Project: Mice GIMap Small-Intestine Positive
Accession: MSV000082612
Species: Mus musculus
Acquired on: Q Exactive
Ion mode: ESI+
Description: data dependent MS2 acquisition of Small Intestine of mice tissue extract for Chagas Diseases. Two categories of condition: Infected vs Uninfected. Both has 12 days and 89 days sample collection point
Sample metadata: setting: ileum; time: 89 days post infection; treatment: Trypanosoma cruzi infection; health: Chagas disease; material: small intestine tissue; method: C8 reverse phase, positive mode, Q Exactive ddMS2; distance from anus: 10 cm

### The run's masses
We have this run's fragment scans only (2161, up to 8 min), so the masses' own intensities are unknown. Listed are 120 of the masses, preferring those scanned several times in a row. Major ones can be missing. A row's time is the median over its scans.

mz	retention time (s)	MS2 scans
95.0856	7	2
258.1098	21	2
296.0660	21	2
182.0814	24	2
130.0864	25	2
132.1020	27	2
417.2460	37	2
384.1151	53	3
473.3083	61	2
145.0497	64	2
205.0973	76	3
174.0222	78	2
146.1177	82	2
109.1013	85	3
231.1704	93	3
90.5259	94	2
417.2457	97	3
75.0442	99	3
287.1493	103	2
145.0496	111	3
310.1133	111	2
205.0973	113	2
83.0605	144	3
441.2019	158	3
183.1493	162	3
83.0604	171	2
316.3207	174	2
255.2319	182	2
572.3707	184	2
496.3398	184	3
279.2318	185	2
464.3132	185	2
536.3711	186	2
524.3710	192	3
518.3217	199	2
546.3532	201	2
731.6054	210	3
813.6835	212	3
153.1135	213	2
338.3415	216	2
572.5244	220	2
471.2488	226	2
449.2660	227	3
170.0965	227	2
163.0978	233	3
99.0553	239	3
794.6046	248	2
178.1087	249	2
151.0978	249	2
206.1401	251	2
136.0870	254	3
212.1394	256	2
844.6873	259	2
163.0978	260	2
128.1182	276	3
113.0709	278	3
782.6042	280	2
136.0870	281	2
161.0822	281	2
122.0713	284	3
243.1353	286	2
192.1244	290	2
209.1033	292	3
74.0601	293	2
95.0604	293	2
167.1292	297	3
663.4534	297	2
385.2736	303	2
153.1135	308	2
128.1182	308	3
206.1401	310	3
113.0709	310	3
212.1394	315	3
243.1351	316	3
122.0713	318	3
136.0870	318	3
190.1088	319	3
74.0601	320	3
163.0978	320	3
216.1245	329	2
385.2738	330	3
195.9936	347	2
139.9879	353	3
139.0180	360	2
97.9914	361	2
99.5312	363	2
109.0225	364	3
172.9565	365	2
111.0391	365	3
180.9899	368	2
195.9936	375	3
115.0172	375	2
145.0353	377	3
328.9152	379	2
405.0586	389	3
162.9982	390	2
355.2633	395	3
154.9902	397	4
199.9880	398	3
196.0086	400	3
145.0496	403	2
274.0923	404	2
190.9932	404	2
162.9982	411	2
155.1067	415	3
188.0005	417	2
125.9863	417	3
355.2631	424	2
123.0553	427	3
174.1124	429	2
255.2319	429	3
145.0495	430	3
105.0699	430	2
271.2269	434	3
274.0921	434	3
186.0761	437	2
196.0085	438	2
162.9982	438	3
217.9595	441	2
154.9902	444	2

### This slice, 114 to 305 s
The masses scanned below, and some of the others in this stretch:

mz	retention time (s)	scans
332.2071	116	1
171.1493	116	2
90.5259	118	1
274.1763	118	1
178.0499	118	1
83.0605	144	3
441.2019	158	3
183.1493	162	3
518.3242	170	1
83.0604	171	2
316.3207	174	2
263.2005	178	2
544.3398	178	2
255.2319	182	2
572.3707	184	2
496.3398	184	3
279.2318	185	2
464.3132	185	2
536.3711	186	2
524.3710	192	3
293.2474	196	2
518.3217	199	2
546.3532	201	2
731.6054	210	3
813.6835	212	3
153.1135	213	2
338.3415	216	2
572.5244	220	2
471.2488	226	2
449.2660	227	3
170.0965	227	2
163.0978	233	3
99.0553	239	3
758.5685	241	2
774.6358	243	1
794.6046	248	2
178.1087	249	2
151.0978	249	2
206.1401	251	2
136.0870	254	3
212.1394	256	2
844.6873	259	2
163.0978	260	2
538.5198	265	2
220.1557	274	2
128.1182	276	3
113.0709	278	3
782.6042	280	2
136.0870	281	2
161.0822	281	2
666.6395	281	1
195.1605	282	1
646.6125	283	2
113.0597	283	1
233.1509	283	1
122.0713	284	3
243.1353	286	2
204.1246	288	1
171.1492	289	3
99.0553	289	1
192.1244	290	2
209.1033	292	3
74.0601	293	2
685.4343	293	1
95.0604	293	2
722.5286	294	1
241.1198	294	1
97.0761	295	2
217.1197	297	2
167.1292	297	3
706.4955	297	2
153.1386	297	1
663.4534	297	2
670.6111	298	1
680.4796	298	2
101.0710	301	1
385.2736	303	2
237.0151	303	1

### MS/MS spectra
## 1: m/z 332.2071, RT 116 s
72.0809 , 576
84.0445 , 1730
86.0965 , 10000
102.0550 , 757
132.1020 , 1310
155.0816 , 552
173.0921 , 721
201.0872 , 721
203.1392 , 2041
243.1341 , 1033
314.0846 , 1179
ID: Ion formula probably C16H30NO6+. A better scan would help confirm this.

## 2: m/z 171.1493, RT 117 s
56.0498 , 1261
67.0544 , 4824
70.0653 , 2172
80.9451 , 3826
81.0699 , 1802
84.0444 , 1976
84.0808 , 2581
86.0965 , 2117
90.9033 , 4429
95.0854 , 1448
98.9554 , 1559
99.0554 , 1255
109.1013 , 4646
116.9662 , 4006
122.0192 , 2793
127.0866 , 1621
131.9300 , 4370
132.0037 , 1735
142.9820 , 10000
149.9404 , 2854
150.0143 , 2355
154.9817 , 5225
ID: The ion is C9H19N2O+. A better scan would help confirm this. Much of the strong signal is not assigned to this ion.

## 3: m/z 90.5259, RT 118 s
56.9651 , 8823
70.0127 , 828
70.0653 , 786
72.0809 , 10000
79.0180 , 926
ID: No annotation.

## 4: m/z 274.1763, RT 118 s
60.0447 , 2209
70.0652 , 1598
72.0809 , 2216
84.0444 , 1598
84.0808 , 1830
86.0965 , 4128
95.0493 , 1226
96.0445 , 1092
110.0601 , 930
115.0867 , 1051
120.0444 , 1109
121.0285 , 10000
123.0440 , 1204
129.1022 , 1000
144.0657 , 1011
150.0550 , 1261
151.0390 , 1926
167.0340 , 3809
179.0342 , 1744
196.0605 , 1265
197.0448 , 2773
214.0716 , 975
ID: Likely formula C12H23N3O4 ([M+H]+, ion C12H24N3O4+). A better scan would help confirm this.

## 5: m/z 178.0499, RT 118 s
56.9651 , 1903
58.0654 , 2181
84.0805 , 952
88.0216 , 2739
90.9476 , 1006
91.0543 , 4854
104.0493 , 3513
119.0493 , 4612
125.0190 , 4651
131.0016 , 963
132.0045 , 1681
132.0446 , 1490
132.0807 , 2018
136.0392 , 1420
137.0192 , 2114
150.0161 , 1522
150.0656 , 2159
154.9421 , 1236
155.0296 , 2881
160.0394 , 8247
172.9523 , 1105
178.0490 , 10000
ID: Mass differences fit H2O to 160.0394, C2H2O to 136.0392, CH2O2 to 132.0446, C2H2O3 to 104.0493. Assigned product ions: 160.0394 C9H6NO2+, 119.0493 C8H7O+, 104.0493 C7H6N+, 91.0543 C7H7+. Ion formula probably C9H8NO3+.

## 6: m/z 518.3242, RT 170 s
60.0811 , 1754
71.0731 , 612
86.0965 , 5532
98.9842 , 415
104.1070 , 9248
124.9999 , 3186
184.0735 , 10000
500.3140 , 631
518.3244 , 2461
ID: Ion formula probably C24H50NNaO7P+. Likely class: Glycerophospholipids. Another ion of the same compound would help confirm this.

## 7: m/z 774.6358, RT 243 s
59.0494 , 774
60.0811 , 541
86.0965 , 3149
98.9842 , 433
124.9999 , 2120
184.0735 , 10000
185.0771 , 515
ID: Peaks explained: 184.0735 C5H15NO4P+, 86.0965 C5H12N+. Lipid: PC O-36:1 (C44H88NO7P, [M+H]+).

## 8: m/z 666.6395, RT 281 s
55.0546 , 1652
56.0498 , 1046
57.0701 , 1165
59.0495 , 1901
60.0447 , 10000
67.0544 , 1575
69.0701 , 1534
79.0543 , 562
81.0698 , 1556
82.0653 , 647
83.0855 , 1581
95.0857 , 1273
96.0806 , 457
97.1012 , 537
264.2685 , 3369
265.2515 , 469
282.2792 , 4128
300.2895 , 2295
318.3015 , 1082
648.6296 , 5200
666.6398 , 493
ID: Mass differences fit H2O to 648.6296. Fragments: 648.6296 C42H82NO3+, 60.0447 C2H6NO+. Tentatively the lipid Cer 42:1;O3 (C42H83NO4, [M+H]+).

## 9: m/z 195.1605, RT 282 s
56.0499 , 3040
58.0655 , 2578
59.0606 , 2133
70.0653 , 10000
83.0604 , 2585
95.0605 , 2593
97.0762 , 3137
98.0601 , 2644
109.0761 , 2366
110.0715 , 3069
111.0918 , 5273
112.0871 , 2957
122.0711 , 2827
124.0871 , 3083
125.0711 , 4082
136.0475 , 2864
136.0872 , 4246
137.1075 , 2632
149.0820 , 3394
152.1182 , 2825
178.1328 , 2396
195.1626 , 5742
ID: Mass differences fit C3H9N to 136.0872. Tentative formulas, best first: C10H19N4+ 0.89. Top candidate: [M+H]+ of C10H18N4. If C10H19N4+: fragments: 136.0872 C7H10N3+, 111.0918 C6H11N2+, 70.0653 C4H8N+.

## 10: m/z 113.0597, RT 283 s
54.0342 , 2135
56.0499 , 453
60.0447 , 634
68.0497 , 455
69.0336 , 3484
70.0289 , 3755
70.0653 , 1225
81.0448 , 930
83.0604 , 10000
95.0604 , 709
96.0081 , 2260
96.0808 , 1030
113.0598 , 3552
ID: By mass alone: 83.0604 C4H7N2+, 81.0448 C4H5N2+, 70.0289 C3H4NO+, 69.0336 C4H5O+, 54.0342 C3H4N+.

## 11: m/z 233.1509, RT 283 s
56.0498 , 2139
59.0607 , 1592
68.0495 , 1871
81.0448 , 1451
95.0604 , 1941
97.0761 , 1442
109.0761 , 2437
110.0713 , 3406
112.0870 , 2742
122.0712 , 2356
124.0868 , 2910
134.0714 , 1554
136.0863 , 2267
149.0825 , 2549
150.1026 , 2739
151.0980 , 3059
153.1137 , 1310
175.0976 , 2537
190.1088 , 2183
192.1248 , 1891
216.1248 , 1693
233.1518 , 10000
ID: Mass differences fit NH3 to 216.1248. Ion formula probably C11H17N6+. A better scan would help confirm this.

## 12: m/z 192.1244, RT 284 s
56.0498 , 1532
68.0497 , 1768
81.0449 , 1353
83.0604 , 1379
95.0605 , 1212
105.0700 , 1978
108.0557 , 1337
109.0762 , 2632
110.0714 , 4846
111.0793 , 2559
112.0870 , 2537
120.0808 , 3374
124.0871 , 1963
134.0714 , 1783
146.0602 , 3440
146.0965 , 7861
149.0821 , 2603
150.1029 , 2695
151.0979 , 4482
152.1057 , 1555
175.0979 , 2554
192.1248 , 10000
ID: Mass differences fit NH3 to 175.0979. Fragments: 151.0979 C7H11N4+, 150.1029 C8H12N3+, 110.0714 C5H8N3+. Ion formula probably C9H14N5+.

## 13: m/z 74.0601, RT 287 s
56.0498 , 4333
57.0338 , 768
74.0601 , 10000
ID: Mass differences fit NH3 to 57.0338, H2O to 56.0498. Assigned ions: 57.0338 C3H5O+, 56.0498 C3H6N+. [M+H]+ of C3H7NO; best candidate, uncertain: Aminoacetone, CC(=O)CN.
Structure candidates for C3H7NO [M+H]+, most likely first:
Aminoacetone, CC(=O)CN (52%)
other (48%)

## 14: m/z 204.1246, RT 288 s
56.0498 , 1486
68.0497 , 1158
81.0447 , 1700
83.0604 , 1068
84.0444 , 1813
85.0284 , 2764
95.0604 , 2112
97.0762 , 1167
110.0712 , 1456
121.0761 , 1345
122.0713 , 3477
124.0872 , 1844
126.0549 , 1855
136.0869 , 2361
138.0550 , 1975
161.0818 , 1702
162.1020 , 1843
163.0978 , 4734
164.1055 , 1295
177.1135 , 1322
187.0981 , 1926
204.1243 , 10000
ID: Mass differences fit NH3 to 187.0981, HCN to 177.1135. Assigned ions: 163.0978 C8H11N4+, 122.0713 C6H8N3+. Ion formula probably C10H14N5+.

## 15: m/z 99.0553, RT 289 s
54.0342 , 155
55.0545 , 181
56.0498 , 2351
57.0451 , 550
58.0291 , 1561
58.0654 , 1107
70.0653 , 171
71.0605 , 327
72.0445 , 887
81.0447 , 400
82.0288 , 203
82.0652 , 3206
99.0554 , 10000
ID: Mass differences fit H2O to 81.0447, HCN to 72.0445, C2H2O to 57.0451, HNCO to 56.0498. Assigned ions: 58.0291 C2H4NO+, 56.0498 C3H6N+. The ion is C4H7N2O+.

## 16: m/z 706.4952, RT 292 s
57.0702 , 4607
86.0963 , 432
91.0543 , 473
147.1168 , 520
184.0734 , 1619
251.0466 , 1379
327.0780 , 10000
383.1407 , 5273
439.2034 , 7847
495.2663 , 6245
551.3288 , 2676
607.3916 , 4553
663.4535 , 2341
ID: By mass alone: 147.1168 C11H15+, 57.0702 C4H9+.

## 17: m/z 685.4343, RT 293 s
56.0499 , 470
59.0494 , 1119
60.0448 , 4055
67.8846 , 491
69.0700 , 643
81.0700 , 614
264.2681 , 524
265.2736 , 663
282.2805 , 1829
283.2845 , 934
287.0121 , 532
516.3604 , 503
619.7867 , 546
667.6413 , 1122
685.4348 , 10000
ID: The ion is C42H63NaO4P+. Another ion of the same compound would help confirm this.

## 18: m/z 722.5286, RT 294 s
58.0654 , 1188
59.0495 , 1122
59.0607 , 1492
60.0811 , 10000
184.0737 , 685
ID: By mass alone: 60.0811 C3H10N+, 59.0607 C2H7N2+, 59.0495 C3H7O+, 58.0654 C3H8N+.

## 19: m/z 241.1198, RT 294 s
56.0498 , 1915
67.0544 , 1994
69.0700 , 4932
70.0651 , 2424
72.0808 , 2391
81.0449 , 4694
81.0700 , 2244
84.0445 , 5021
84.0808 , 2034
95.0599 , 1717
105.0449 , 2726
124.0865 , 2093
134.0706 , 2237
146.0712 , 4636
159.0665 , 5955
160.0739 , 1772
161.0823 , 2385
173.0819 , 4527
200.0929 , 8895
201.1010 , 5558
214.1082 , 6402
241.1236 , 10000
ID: Mass differences fit HCN to 214.1082. Tentative formulas, best first: C12H13N6+ 0.59. If C12H13N6+: fragment formulas: 214.1082 C11H12N5+, 200.0929 C10H10N5+, 159.0665 C8H7N4+, 69.0700 C5H9+.

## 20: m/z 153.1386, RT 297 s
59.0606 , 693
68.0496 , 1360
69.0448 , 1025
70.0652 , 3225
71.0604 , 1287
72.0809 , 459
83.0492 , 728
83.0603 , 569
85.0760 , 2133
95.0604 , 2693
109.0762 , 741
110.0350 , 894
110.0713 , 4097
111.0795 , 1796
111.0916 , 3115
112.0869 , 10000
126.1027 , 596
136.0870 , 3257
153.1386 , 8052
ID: Mass differences fit C3H6 to 111.0916, C5H8 to 85.0760. Ion formula probably C9H17N2+.

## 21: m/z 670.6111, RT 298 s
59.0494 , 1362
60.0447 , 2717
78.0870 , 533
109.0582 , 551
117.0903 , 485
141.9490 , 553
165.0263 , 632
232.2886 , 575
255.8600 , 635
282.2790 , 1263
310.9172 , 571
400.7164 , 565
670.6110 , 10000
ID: [M+Na]+ of Cer 42:2;O2, C42H81NO3. Another ion of the same compound would help confirm this.

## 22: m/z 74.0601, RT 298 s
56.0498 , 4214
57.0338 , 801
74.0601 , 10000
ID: Mass differences fit NH3 to 57.0338, H2O to 56.0498. Fragment formulas: 57.0338 C3H5O+, 56.0498 C3H6N+. [M+H]+ of C3H7NO; best candidate, uncertain: Aminoacetone, CC(=O)CN.
Structure candidates for C3H7NO [M+H]+, most likely first:
Aminoacetone, CC(=O)CN (52%)
other (48%)

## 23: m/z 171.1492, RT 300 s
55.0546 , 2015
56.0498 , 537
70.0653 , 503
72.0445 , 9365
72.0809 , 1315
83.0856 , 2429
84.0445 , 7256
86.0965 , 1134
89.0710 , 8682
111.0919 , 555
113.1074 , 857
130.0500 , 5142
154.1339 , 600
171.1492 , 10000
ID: Assigned ions: 89.0710 C3H9N2O+, 72.0445 C3H6NO+. Ion formula probably C9H19N2O+.

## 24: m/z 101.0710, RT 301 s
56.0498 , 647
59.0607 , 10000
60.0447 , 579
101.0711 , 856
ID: Mass differences fit C2H2O to 59.0607. Peaks explained: 60.0447 C2H6NO+, 59.0607 C2H7N2+, 56.0498 C3H6N+. Likely formula C4H8N2O ([M+H]+, ion C4H9N2O+).

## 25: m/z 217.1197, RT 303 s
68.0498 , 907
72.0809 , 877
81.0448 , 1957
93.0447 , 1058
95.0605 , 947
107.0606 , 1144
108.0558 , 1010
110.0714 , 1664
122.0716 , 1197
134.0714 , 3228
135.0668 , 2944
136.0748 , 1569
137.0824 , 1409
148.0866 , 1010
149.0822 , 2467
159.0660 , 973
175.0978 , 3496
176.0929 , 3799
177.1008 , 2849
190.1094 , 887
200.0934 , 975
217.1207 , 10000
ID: Mass differences fit NH3 to 200.0934, HCN to 190.1094. Peaks explained: 176.0929 C8H10N5+, 175.0978 C9H11N4+, 149.0822 C7H9N4+, 135.0668 C6H7N4+, 134.0714 C7H8N3+, 81.0448 C4H5N2+. Ion formula probably C10H13N6+.

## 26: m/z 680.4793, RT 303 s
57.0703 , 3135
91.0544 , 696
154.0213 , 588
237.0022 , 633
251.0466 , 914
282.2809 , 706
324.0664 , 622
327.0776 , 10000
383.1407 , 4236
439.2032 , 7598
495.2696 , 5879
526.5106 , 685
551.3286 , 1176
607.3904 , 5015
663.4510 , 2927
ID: Assigned ions: 439.2032 C26H32O4P+, 327.0776 C18H16O4P+. Likely Tris(2,4-di-tert-butylphenyl)phosphate, CC(C)(C)c1ccc(OP(=O)(Oc2ccc(C(C)(C)C)cc2C(C)(C)C)Oc2ccc(C(C)(C)C)cc2C(C)(C)C)c(C(C)(C)C)c1 (C42H63O4P, [M+NH4]+).
Structure candidates for C42H63O4P [M+NH4]+, most likely first:
Tris(2,4-di-tert-butylphenyl)phosphate, CC(C)(C)c1ccc(OP(=O)(Oc2ccc(C(C)(C)C)cc2C(C)(C)C)Oc2ccc(C(C)(C)C)cc2C(C)(C)C)c(C(C)(C)C)c1 (70%)
other (30%)

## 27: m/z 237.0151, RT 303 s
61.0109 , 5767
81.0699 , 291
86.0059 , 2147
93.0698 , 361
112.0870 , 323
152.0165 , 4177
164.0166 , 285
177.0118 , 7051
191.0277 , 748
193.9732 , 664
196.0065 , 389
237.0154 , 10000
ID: Assigned ions: 191.0277 C9H7N2OS+, 177.0118 C8H5N2OS+, 164.0166 C8H6NOS+, 152.0165 C7H6NOS+, 86.0059 C3H4NS+, 61.0109 C2H5S+. [M+H]+ of C10H8N2OS2; best candidate, uncertain: 2-(4,5-dihydro-1,3-thiazol-2-yl)-1,3-benzothiazol-6-ol, Oc1ccc2nc(C3=NCCS3)sc2c1.
Structure candidates for C10H8N2OS2 [M+H]+, most likely first:
2-(4,5-dihydro-1,3-thiazol-2-yl)-1,3-benzothiazol-6-ol, Oc1ccc2nc(C3=NCCS3)sc2c1 (53%)
other (47%)

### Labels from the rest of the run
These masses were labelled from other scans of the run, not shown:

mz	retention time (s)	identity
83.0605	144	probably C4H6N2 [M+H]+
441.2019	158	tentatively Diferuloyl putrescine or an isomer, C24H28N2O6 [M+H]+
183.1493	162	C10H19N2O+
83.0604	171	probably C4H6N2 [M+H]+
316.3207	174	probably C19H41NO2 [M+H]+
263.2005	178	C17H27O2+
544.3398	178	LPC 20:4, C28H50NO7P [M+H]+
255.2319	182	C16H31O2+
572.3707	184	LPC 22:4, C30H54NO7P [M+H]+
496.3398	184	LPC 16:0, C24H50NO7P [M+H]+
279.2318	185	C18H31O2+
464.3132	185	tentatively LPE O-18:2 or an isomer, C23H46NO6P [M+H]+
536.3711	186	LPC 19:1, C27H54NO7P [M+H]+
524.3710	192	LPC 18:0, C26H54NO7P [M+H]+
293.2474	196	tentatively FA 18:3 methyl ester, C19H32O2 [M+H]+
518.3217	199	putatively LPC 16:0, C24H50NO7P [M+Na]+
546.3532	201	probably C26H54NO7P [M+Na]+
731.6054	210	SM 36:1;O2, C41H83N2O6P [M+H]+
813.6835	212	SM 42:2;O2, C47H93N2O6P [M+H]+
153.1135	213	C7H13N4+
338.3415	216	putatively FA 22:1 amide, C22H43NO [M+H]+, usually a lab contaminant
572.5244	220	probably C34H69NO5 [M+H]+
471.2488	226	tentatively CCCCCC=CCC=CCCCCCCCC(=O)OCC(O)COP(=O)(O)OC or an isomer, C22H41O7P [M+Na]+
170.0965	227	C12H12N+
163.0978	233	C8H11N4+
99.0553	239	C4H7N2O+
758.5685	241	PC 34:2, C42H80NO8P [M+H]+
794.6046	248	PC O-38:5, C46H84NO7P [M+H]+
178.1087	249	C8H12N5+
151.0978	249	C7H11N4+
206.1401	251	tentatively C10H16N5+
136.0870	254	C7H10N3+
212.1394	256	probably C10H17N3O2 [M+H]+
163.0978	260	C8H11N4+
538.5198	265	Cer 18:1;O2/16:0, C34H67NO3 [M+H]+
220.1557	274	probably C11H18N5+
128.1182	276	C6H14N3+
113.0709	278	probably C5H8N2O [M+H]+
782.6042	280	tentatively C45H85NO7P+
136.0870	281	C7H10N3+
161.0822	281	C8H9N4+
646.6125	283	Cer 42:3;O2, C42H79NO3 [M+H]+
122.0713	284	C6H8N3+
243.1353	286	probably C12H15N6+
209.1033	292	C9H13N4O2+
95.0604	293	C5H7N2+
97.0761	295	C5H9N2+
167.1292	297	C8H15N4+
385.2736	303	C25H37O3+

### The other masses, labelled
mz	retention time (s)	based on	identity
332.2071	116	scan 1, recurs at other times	tentatively C16H30NO6+ (perhaps background, or a peak's tail)
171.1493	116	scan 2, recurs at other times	probably C9H19N2O+ (the spectrum may be mixed) (perhaps background, or a peak's tail)
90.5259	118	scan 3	unlabelled
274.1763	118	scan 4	probably C12H23N3O4 [M+H]+
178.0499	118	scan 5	tentatively C9H8NO3+
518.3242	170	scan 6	tentatively C24H50NNaO7P+
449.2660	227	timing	probably [M+H]+ of the molecule that gives 471.2488 (tentatively CCCCCC=CCC=CCCCCCCCC(=O)OCC(O)COP(=O)(O)OC or an isomer)
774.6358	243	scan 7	PC O-36:1, C44H88NO7P [M+H]+
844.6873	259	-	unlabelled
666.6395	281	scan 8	tentatively Cer 42:1;O3, C42H83NO4 [M+H]+
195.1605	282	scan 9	unlabelled
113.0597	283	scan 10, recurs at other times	unlabelled (perhaps background, or a peak's tail)
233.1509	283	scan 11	tentatively C11H17N6+
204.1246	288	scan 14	tentatively C10H14N5+
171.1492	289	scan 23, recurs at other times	tentatively C9H19N2O+ (perhaps background, or a peak's tail)
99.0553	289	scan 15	C4H7N2O+
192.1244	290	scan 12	tentatively C9H14N5+
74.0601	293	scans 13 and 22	tentatively Aminoacetone, C3H7NO [M+H]+
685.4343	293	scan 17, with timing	probably [M+Na]+ of the molecule that gives 680.4796 (likely Tris(2,4-di-tert-butylphenyl)phosphate), usually a lab contaminant
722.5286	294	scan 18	unlabelled
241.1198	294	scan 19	unlabelled
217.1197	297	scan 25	tentatively C10H13N6+
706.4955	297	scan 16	unlabelled
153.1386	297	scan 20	tentatively C9H17N2+
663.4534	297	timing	probably [M+H]+ of the molecule that gives 680.4796 (likely Tris(2,4-di-tert-butylphenyl)phosphate), usually a lab contaminant
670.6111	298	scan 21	likely Cer 42:2;O2, C42H81NO3 [M+Na]+
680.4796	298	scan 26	likely Tris(2,4-di-tert-butylphenyl)phosphate, C42H63O4P [M+NH4]+, usually a lab contaminant
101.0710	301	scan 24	probably C4H8N2O [M+H]+
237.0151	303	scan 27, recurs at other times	tentatively 2-(4,5-dihydro-1,3-thiazol-2-yl)-1,3-benzothiazol-6-ol, C10H8N2OS2 [M+H]+ (perhaps background, or a peak's tail)

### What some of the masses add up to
- At 226 s, 2 masses probably come from one molecule, tentatively CCCCCC=CCC=CCCCCCCCC(=O)OCC(O)COP(=O)(O)OC or an isomer (C22H41O7P): 471.2488 [M+Na]+ and 449.2660 [M+H]+.
- At 298 s, 3 masses probably come from one molecule, likely Tris(2,4-di-tert-butylphenyl)phosphate (C42H63O4P), usually a lab contaminant: 680.4796 [M+NH4]+, 663.4534 [M+H]+ and 685.4343 [M+Na]+.